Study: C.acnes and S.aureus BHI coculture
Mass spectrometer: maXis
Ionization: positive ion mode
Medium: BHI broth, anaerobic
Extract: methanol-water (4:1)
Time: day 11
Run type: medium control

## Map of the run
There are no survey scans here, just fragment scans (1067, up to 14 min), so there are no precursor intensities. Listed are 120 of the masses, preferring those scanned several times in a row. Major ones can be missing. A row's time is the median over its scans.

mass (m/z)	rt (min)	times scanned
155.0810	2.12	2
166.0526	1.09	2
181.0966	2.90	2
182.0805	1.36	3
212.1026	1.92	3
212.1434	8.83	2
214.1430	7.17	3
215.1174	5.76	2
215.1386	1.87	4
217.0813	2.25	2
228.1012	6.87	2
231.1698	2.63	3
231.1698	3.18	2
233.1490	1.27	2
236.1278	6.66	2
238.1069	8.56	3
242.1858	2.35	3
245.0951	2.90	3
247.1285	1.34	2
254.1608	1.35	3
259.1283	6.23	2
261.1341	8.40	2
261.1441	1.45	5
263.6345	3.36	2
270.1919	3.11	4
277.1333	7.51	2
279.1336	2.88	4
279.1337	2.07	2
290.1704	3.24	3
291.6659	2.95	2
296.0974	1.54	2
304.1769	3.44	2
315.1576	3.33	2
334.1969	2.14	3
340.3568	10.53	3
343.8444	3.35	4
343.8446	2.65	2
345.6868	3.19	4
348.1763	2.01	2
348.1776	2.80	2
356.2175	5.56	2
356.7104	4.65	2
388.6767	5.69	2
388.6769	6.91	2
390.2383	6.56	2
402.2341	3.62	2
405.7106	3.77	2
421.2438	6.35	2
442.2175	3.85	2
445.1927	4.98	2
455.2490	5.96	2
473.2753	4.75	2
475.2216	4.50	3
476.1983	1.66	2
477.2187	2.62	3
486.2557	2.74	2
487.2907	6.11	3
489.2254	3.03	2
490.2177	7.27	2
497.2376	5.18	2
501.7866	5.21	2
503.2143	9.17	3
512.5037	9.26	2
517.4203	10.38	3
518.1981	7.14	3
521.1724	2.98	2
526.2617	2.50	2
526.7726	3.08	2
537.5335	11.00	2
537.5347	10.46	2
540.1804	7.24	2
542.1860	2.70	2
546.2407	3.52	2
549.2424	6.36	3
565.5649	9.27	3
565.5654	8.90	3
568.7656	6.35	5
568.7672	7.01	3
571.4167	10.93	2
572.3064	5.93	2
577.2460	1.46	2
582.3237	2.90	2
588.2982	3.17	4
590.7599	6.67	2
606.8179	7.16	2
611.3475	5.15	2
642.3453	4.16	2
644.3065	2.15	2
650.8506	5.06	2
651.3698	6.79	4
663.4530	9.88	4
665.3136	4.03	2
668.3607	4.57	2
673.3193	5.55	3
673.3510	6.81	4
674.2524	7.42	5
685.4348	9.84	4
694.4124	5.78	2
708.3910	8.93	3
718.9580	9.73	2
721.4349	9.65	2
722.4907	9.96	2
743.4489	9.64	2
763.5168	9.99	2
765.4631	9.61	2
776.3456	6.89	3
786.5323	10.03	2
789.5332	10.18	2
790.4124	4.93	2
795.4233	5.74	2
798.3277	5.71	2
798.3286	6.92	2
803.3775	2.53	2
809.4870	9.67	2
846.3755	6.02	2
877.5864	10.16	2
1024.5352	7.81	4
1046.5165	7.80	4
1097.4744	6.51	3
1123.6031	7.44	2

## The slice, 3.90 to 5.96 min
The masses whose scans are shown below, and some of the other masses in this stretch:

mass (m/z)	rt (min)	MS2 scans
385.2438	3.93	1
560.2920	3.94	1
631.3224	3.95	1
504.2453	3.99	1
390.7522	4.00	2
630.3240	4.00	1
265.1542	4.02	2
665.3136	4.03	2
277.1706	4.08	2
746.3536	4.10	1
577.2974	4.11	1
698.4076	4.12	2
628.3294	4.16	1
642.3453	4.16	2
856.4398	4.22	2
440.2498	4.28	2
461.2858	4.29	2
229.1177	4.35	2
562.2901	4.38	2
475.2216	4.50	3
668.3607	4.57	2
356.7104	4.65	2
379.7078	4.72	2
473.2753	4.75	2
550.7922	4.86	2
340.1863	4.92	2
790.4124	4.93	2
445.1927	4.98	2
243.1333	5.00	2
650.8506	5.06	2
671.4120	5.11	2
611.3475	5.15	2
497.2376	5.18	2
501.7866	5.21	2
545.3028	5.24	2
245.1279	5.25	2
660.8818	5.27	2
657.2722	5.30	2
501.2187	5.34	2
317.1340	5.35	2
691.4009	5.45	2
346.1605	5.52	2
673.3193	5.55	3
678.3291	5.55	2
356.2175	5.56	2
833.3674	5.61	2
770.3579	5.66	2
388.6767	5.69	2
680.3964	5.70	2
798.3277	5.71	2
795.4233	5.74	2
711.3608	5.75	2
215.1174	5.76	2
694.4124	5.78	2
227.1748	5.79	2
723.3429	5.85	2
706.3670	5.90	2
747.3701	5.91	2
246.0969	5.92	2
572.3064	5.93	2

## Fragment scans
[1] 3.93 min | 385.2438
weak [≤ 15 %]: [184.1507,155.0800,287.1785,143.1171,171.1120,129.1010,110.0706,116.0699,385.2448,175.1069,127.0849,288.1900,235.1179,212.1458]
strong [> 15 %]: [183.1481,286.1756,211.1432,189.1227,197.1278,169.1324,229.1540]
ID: C18H33N4O5+; most likely C18H32N4O5 as [M+H]+. No structure assigned. (p = 0.98). Likely class: Polypeptides.
Peaks: 110.0706 = C5H8N3+; 116.0699 = C5H10NO2+; 129.1010 = C6H13N2O+; 143.1171 = C7H15N2O+; 155.0800 = C7H11N2O2+; 169.1324 = C9H17N2O+; 171.1120 = C8H15N2O2+; 175.1069 = C7H15N2O3+; 183.1481 = C10H19N2O+; 189.1227 = C8H17N2O3+; 197.1278 = C10H17N2O2+; 211.1432 = C11H19N2O2+; 229.1540 = C11H21N2O3+; 286.1756 = C13H24N3O4+ (C5H9NO lost); 288.1900 = C13H26N3O4+ (C5H7NO lost); 385.2448 = C18H33N4O5+ (precursor)
Chance of each structure for C18H32N4O5 [M+H]+: CC(C)CC(NC(=O)C1CCCN1C(=O)C(N)C(C)C)C(=O)NCC(=O)O (in silico), p=0.17; CCC(C)C(NC(=O)C1CCCN1C(=O)C(N)C(C)C)C(=O)NCC(=O)O (in silico), p=0.05; none of these, p=0.78

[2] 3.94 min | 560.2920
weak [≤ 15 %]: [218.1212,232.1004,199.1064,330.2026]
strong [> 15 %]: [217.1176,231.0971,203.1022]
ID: C24H42N5O10+; most likely C24H41N5O10 as [M+H]+. No structure assigned. (p = 0.98).
Peaks: 199.1064 = C9H15N2O3+; 203.1022 = C8H15N2O4+; 217.1176 = C9H17N2O4+; 231.0971 = C9H15N2O5+
Chance of each structure for C24H41N5O10 [M+H]+: CCC(C)C(NC(=O)C(CCC(=O)O)NC(=O)C(N)C(C)O)C(=O)N1CCCC1C(=O)NC(C(=O)O)C(C)O (in silico), p=0.12; CC(C)CC(NC(=O)C(CCC(=O)O)NC(=O)C(N)C(C)O)C(=O)N1CCCC1C(=O)NC(C(=O)O)C(C)O (in silico), p=0.07; none of these, p=0.81

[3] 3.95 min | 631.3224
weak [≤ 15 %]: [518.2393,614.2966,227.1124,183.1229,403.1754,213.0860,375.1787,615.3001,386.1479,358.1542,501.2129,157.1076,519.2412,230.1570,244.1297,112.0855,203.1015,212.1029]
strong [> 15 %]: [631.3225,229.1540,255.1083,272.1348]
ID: C26H47N8O8S+; most likely C26H46N8O8S as [M+H]+. No structure assigned. (p = 0.99).
Peaks: 112.0855 = C5H10N3+; 157.1076 = C6H13N4O+; 183.1229 = C8H15N4O+; 203.1015 = C8H15N2O4+; 212.1029 = C9H14N3O3+; 229.1540 = C11H21N2O3+; 244.1297 = C11H14N7+; 272.1348 = C10H18N5O4+; 386.1479 = C15H24N5O5S+; 614.2966 = C26H44N7O8S+ (NH3 lost); 631.3225 = C26H47N8O8S+ (precursor)
Chance of each structure for C26H46N8O8S [M+H]+: CCC(C)C(NC(=O)C1CCCN1C(=O)C(CCSC)NC(=O)C(CC(=O)O)NC(=O)C(N)CCCNC(=N)N)C(=O)O (in silico), p=0.11; none of these, p=0.89

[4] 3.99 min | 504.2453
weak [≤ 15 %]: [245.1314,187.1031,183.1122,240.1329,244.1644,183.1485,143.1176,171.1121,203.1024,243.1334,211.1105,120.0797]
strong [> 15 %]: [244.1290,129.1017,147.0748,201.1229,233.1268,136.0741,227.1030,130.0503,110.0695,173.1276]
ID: Ion formula C24H34N5O7+; adduct and structure open. (p = 0.90).
Peaks: 120.0797 = C8H10N+; 129.1017 = C6H13N2O+; 130.0503 = C5H8NO3+; 143.1176 = C7H15N2O+; 147.0748 = C5H11N2O3+; 171.1121 = C8H15N2O2+; 173.1276 = C8H17N2O2+; 183.1122 = C9H15N2O2+; 183.1485 = C10H19N2O+; 201.1229 = C9H17N2O3+; 203.1024 = C8H15N2O4+; 211.1105 = C15H15O+; 233.1268 = C13H17N2O2+; 240.1329 = C11H18N3O3+; 243.1334 = C11H19N2O4+; 244.1290 = C10H18N3O4+; 244.1644 = C11H22N3O3+

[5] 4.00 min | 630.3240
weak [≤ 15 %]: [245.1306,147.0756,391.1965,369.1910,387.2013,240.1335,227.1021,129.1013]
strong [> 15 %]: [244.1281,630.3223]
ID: C30H44N7O8+; most likely C30H43N7O8 as [M+H]+. No structure assigned. (p = 0.99). Likely class: Polypeptides.
Peaks: 129.1013 = C6H13N2O+; 147.0756 = C5H11N2O3+; 240.1335 = C11H18N3O3+; 244.1281 = C10H18N3O4+; 369.1910 = C20H25N4O3+; 391.1965 = C19H27N4O5+; 630.3223 = C30H44N7O8+ (precursor)
Chance of each structure for C30H43N7O8 [M+H]+: NCCCCC(NC(=O)C1CCC(=O)N1)C(=O)NC(Cc1ccccc1)C(=O)N1CCCC1C(=O)NC(CCC(N)=O)C(=O)O (in silico), p=0.23; none of these, p=0.77

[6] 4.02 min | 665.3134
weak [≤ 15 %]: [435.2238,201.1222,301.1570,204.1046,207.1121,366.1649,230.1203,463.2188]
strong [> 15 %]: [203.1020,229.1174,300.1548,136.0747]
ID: C30H45N6O11+; most likely C30H44N6O11 as [M+H]+. No structure assigned. (p = 0.97).
Peaks: 136.0747 = C8H10NO+; 201.1222 = C9H17N2O3+; 203.1020 = C8H15N2O4+; 207.1121 = C11H15N2O2+; 229.1174 = C10H17N2O4+; 300.1548 = C13H22N3O5+; 366.1649 = C17H24N3O6+; 463.2188 = C27H31N2O5+
Chance of each structure for C30H44N6O11 [M+H]+: CC(C)CC(N)C(=O)NC(CC(=O)O)C(=O)NC(C)C(=O)NC(Cc1ccc(O)cc1)C(=O)N1CCCC1C(=O)NC(CO)C(=O)O (in silico), p=0.17; none of these, p=0.83

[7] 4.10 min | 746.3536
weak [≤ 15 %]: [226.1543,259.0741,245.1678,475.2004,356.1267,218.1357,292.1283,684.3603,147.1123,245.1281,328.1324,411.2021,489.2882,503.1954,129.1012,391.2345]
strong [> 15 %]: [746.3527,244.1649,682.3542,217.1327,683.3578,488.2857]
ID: C35H52N7O9S+; most likely C35H51N7O9S as [M+H]+. No structure assigned. (p = 0.96). Likely class: Polypeptides.
Peaks: 129.1012 = C6H13N2O+; 147.1123 = C6H15N2O2+; 217.1327 = C13H17N2O+; 226.1543 = C11H20N3O2+; 244.1649 = C11H22N3O3+; 245.1281 = C14H17N2O2+; 746.3527 = C35H52N7O9S+ (precursor)
Chance of each structure for C35H51N7O9S [M+H]+: CS(=O)CCC(NC(=O)C1CCC(=O)N1)C(=O)N1CCCC1C(=O)NC(Cc1ccccc1)C(=O)N1CCCC1C(=O)NC(CCCCN)C(=O)O (in silico), p=0.20; none of these, p=0.80

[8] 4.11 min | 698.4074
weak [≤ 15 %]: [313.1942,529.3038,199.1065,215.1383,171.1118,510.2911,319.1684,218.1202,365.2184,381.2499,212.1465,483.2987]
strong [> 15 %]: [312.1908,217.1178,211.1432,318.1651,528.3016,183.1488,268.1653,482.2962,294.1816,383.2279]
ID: C32H56N7O10+; most likely C32H55N7O10 as [M+H]+. No structure assigned. (p = 0.99). Likely class: Polypeptides.
Peaks: 171.1118 = C8H15N2O2+; 183.1488 = C10H19N2O+; 199.1065 = C9H15N2O3+; 211.1432 = C11H19N2O2+; 215.1383 = C10H19N2O3+; 268.1653 = C13H22N3O3+; 383.2279 = C18H31N4O5+; 482.2962 = C23H40N5O6+; 510.2911 = C24H40N5O7+; 528.3016 = C24H42N5O8+

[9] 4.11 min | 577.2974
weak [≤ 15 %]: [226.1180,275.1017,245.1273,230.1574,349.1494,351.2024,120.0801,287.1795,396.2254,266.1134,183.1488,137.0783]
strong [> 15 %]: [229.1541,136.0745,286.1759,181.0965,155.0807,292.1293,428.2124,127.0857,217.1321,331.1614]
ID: C27H41N6O8+; most likely C27H40N6O8 as [M+H]+. No structure assigned. (p = 0.99).
Peaks: 120.0801 = C8H10N+; 127.0857 = C6H11N2O+; 136.0745 = C8H10NO+; 155.0807 = C7H11N2O2+; 181.0965 = C9H13N2O2+; 183.1488 = C10H19N2O+; 217.1321 = C13H17N2O+; 226.1180 = C10H16N3O3+; 229.1541 = C11H21N2O3+; 245.1273 = C14H17N2O2+; 349.1494 = C16H21N4O5+; 396.2254 = C23H30N3O3+; 428.2124 = C18H30N5O7+

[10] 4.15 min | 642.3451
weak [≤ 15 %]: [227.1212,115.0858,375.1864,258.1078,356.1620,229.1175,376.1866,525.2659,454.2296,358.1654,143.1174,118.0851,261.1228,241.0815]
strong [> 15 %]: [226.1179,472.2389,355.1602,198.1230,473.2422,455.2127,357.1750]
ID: C28H48N7O10+; most likely C28H47N7O10 as [M+H]+. No structure assigned. (p = 0.97). Likely class: Polypeptides.
Peaks: 115.0858 = C5H11N2O+; 118.0851 = C5H12NO2+; 143.1174 = C7H15N2O+; 198.1230 = C9H16N3O2+; 226.1179 = C10H16N3O3+; 261.1228 = C14H17N2O3+; 355.1602 = C15H23N4O6+; 358.1654 = C9H24N7O8+; 375.1864 = C15H27N4O7+; 455.2127 = C20H31N4O8+; 472.2389 = C20H34N5O8+
Chance of each structure for C28H47N7O10 [M+H]+: CCC(C)C(NC(=O)CN)C(=O)N1CCCC1C(=O)NC(CCC(N)=O)C(=O)NC(CCC(=O)O)C(=O)NC(C(=O)O)C(C)C (in silico), p=0.10; none of these, p=0.90

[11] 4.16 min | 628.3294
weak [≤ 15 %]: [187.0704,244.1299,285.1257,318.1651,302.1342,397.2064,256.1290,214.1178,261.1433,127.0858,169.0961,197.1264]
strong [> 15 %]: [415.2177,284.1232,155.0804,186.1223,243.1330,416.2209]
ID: C27H46N7O10+; most likely C27H45N7O10 as [M+H]+. No structure assigned. (p = 0.99).
Peaks: 127.0858 = C6H11N2O+; 155.0804 = C7H11N2O2+; 169.0961 = C8H13N2O2+; 186.1223 = C8H16N3O2+; 187.0704 = C7H11N2O4+; 214.1178 = C9H16N3O3+; 243.1330 = C11H19N2O4+; 244.1299 = C11H14N7+; 261.1433 = C11H21N2O5+; 415.2177 = C18H31N4O7+
Chance of each structure for C27H45N7O10 [M+H]+: CCC(C)C(NC(=O)C(CCC(=O)O)NC(=O)CNC(=O)C1CCCN1C(=O)C(NC(=O)C(N)CC(N)=O)C(C)C)C(=O)O (in silico), p=0.08; CC(C)CC(NC(=O)C(CCC(=O)O)NC(=O)CNC(=O)C1CCCN1C(=O)C(NC(=O)C(N)CC(N)=O)C(C)C)C(=O)O (in silico), p=0.03; none of these, p=0.89

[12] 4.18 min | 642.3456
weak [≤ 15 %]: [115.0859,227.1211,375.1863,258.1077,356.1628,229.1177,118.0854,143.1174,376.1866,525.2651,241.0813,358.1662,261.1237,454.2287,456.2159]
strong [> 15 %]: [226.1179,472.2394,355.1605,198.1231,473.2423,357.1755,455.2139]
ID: C28H48N7O10+; most likely C28H47N7O10 as [M+H]+. No structure assigned. (p = 0.97). Likely class: Polypeptides.
Peaks: 115.0859 = C5H11N2O+; 118.0854 = C5H12NO2+; 143.1174 = C7H15N2O+; 198.1231 = C9H16N3O2+; 226.1179 = C10H16N3O3+; 355.1605 = C15H23N4O6+; 358.1662 = C9H24N7O8+; 375.1863 = C15H27N4O7+; 454.2287 = C20H32N5O7+; 455.2139 = C25H31N2O6+
Chance of each structure for C28H47N7O10 [M+H]+: CCC(C)C(NC(=O)CN)C(=O)N1CCCC1C(=O)NC(CCC(N)=O)C(=O)NC(CCC(=O)O)C(=O)NC(C(=O)O)C(C)C (in silico), p=0.10; none of these, p=0.90

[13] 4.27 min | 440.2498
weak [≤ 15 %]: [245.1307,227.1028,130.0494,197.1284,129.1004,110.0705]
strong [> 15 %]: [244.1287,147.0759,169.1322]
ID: C20H34N5O6+; most likely C20H33N5O6 as [M+H]+. No structure assigned. (p = 0.95).
Peaks: 110.0705 = C5H8N3+; 130.0494 = C5H8NO3+; 147.0759 = C5H11N2O3+; 169.1322 = C9H17N2O+; 197.1284 = C10H17N2O2+; 244.1287 = C10H18N3O4+
Chance of each structure for C20H33N5O6 [M+H]+: CC(C)C(NC(=O)C1CCCN1)C(=O)N1CCCC1C(=O)NC(CCC(N)=O)C(=O)O (in silico), p=0.16; none of these, p=0.84

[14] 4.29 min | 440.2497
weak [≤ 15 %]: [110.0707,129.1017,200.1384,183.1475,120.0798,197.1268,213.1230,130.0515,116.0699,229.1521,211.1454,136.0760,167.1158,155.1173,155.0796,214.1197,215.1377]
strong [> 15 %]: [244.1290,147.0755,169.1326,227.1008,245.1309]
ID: C20H34N5O6+; most likely C20H33N5O6 as [M+H]+. No structure assigned. (p = 0.94).
Peaks: 110.0707 = C5H8N3+; 116.0699 = C5H10NO2+; 120.0798 = C8H10N+; 129.1017 = C6H13N2O+; 136.0760 = C8H10NO+; 147.0755 = C5H11N2O3+; 155.1173 = C8H15N2O+; 169.1326 = C9H17N2O+; 183.1475 = C10H19N2O+; 197.1268 = C10H17N2O2+; 200.1384 = C9H18N3O2+; 213.1230 = C10H17N2O3+; 215.1377 = C10H19N2O3+; 227.1008 = C10H15N2O4+; 244.1290 = C10H18N3O4+
Chance of each structure for C20H33N5O6 [M+H]+: CC(C)C(NC(=O)C1CCCN1)C(=O)N1CCCC1C(=O)NC(CCC(N)=O)C(=O)O (in silico), p=0.16; none of these, p=0.84

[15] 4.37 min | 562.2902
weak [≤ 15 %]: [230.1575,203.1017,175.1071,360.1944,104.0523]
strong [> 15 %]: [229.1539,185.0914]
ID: C24H44N5O8S+; most likely C24H43N5O8S as [M+H]+. No structure assigned. (p = 0.91).
Peaks: 104.0523 = C4H10NS+; 175.1071 = C7H15N2O3+; 185.0914 = C8H13N2O3+; 203.1017 = C8H15N2O4+; 229.1539 = C11H21N2O3+; 360.1944 = C16H30N3O4S+

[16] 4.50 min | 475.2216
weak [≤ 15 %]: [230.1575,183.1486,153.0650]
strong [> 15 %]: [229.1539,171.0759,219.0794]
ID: Ion formula C20H35N4O7S+; adduct and structure open. (p = 1.00).
Peaks: 153.0650 = C7H9N2O2+; 171.0759 = C7H11N2O3+; 183.1486 = C10H19N2O+; 229.1539 = C11H21N2O3+

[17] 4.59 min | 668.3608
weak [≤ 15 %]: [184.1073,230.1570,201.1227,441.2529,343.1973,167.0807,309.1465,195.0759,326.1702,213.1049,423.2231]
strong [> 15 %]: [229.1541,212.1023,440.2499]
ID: C30H50N7O10+; most likely C30H49N7O10 as [M+H]+. No structure assigned. (p = 1.00).
Peaks: 167.0807 = C8H11N2O2+; 184.1073 = C8H14N3O2+; 195.0759 = C9H11N2O3+; 201.1227 = C9H17N2O3+; 212.1023 = C9H14N3O3+; 229.1541 = C11H21N2O3+; 309.1465 = C20H21O3+

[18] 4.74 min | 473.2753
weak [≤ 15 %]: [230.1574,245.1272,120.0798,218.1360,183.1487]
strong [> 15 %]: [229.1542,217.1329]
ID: C25H37N4O5+; most likely C25H36N4O5 as [M+H]+. No structure assigned. (p = 1.00).
Peaks: 120.0798 = C8H10N+; 183.1487 = C10H19N2O+; 217.1329 = C13H17N2O+; 229.1542 = C11H21N2O3+; 245.1272 = C14H17N2O2+
Chance of each structure for C25H36N4O5 [M+H]+: CCC(C)C(NC(=O)C1CCCN1C(=O)C(Cc1ccccc1)NC(=O)C1CCCN1)C(=O)O (in silico), p=0.19; CC(C)CC(NC(=O)C1CCCN1C(=O)C(Cc1ccccc1)NC(=O)C1CCCN1)C(=O)O (in silico), p=0.03; none of these, p=0.78

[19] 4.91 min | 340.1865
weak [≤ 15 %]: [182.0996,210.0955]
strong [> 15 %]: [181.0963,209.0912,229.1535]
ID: C16H26N3O5+; most likely C16H25N3O5 as [M+H]+. No structure assigned. (p = 0.96).
Peaks: 181.0963 = C9H13N2O2+; 209.0912 = C10H13N2O3+; 229.1535 = C11H21N2O3+
Chance of each structure for C16H25N3O5 [M+H]+: CCC(C)C(NC(=O)C1CCCN1C(=O)C1CCC(=O)N1)C(=O)O (in silico), p=0.06; CC(C)CC(NC(=O)C1CCCN1C(=O)C1CCC(=O)N1)C(=O)O (in silico), p=0.04; none of these, p=0.90

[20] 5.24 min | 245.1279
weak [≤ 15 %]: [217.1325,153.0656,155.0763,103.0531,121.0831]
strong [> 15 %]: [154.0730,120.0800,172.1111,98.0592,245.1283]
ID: Ion formula C14H17N2O2+; adduct and structure open. (p = 1.00).
Peaks: 98.0592 = C5H8NO+; 103.0531 = C8H7+; 120.0800 = C8H10N+; 153.0656 = C7H9N2O2+ (C7H8 lost); 154.0730 = C7H10N2O2+•; 172.1111 = C12H14N+ (C2H3NO2 lost); 217.1325 = C13H17N2O+ (CO lost); 245.1283 = C14H17N2O2+ (precursor)

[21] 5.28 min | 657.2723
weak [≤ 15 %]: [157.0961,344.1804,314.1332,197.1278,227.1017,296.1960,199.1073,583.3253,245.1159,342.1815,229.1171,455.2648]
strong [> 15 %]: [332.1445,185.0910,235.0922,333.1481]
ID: C27H41N6O13+; most likely C27H40N6O13 as [M+H]+. No structure assigned. (p = 0.93).
Peaks: 157.0961 = C7H13N2O2+; 185.0910 = C8H13N2O3+; 197.1278 = C10H17N2O2+; 199.1073 = C9H15N2O3+; 227.1017 = C10H15N2O4+; 229.1171 = C10H17N2O4+; 245.1159 = C15H17O3+; 296.1960 = C15H26N3O3+; 314.1332 = C13H20N3O6+; 332.1445 = C13H22N3O7+; 344.1804 = C15H26N3O6+; 455.2648 = C25H35N4O4+
Chance of each structure for C27H40N6O13 [M+H]+: CC(C)C(NC(=O)C(CC(=O)O)NC(=O)C1CCC(=O)N1)C(=O)N1CCCC1C(=O)NC(CO)C(=O)NC(CCC(=O)O)C(=O)O (in silico), p=0.22; none of these, p=0.78

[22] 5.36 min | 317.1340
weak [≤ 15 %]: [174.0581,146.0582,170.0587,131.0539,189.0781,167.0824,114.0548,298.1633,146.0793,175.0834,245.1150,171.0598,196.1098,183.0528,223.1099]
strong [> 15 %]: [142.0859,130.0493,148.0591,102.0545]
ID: C13H21N2O7+; most likely C13H20N2O7 as [M+H]+. No structure assigned. (p = 0.95).
Peaks: 102.0545 = C4H8NO2+; 114.0548 = C5H8NO2+; 130.0493 = C5H8NO3+; 142.0859 = C7H12NO2+; 148.0591 = C5H10NO4+; 170.0587 = C11H8NO+; 171.0598 = C3H11N2O6+

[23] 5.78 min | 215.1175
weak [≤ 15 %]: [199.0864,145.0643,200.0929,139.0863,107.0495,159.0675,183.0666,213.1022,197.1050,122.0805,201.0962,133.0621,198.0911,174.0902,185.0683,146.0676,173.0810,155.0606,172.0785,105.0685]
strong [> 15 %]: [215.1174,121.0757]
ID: C13H15N2O+; most likely C13H14N2O as [M+H]+. No structure assigned. (p = 0.97).
Peaks: 105.0685 = C8H9+; 107.0495 = C7H7O+; 121.0757 = C7H9N2+ (C6H6O lost); 139.0863 = C7H11N2O+ (C6H4 lost); 145.0643 = C10H9O+ (C3H6N2 lost); 155.0606 = C10H7N2+ (C3H8O lost); 159.0675 = C10H9NO+•; 174.0902 = C11H12NO+ (C2H3N lost); 183.0666 = C12H9NO+•; 198.0911 = C13H12NO+ (NH3 lost); 199.0864 = C12H11N2O+ (CH4 lost); 200.0929 = C12H12N2O+•; 215.1174 = C13H15N2O+ (precursor)

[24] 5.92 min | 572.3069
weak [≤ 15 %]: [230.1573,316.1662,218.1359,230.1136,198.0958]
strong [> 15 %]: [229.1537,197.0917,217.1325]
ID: C29H42N5O7+; most likely C29H41N5O7 as [M+H]+. No structure assigned. (p = 0.97).
Peaks: 197.0917 = C9H13N2O3+; 217.1325 = C13H17N2O+; 229.1537 = C11H21N2O3+

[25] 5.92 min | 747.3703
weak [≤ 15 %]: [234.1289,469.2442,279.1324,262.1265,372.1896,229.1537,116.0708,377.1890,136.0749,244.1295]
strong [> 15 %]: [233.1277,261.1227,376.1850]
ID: C39H51N6O9+; most likely C39H50N6O9 as [M+H]+. No structure assigned. (p = 0.96). Likely class: Polypeptides.
Peaks: 116.0708 = C5H10NO2+; 136.0749 = C8H10NO+; 229.1537 = C11H21N2O3+; 233.1277 = C13H17N2O2+; 261.1227 = C14H17N2O3+; 279.1324 = C14H19N2O4+; 372.1896 = C20H26N3O4+; 376.1850 = C19H26N3O5+

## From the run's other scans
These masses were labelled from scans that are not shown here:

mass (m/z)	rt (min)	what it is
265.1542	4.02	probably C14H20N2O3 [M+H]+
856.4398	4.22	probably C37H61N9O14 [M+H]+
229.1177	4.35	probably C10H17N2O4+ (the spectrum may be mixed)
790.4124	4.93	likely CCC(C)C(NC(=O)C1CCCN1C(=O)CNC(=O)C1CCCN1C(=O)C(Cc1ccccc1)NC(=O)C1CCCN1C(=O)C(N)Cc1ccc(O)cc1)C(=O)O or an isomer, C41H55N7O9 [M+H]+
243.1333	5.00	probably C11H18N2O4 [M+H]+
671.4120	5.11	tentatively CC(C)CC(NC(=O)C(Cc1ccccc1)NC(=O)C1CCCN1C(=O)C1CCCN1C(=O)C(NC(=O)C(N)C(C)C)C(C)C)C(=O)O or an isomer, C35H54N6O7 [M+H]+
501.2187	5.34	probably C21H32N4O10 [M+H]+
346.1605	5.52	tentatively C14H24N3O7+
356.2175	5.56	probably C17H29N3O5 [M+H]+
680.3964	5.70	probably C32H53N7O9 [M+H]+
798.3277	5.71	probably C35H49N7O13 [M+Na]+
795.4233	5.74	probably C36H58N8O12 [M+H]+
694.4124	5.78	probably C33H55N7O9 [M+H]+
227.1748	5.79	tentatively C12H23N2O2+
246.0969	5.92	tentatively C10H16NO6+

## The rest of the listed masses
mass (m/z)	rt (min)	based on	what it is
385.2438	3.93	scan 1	probably C18H32N4O5 [M+H]+
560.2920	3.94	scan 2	probably C24H41N5O10 [M+H]+
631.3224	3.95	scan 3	probably C26H46N8O8S [M+H]+
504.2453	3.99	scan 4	C24H34N5O7+
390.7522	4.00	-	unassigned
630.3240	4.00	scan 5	probably C30H43N7O8 [M+H]+
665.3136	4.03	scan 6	probably C30H44N6O11 [M+H]+
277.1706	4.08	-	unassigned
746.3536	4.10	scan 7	probably C35H51N7O9S [M+H]+
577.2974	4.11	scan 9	probably C27H40N6O8 [M+H]+
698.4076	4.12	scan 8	probably C32H55N7O10 [M+H]+
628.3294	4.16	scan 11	probably C27H45N7O10 [M+H]+
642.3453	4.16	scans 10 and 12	probably C28H47N7O10 [M+H]+
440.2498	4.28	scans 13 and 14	probably C20H33N5O6 [M+H]+
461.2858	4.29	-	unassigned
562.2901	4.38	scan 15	probably C24H43N5O8S [M+H]+
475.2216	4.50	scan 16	C20H35N4O7S+
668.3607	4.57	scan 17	probably C30H49N7O10 [M+H]+
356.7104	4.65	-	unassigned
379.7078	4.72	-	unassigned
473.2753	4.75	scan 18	probably C25H36N4O5 [M+H]+
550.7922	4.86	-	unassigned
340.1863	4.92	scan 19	probably C16H25N3O5 [M+H]+
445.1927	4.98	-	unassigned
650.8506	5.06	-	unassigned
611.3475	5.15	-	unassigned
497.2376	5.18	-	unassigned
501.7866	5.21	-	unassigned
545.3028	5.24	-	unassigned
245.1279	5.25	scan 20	C14H17N2O2+
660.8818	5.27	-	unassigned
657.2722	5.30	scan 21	probably C27H40N6O13 [M+H]+
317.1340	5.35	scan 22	probably C13H20N2O7 [M+H]+
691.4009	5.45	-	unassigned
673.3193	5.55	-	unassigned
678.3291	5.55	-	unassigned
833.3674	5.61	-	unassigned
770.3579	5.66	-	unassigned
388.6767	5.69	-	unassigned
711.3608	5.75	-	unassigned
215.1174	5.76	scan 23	probably C13H14N2O [M+H]+
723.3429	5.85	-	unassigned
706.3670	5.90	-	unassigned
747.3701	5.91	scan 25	probably C39H50N6O9 [M+H]+
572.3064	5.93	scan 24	probably C29H41N5O7 [M+H]+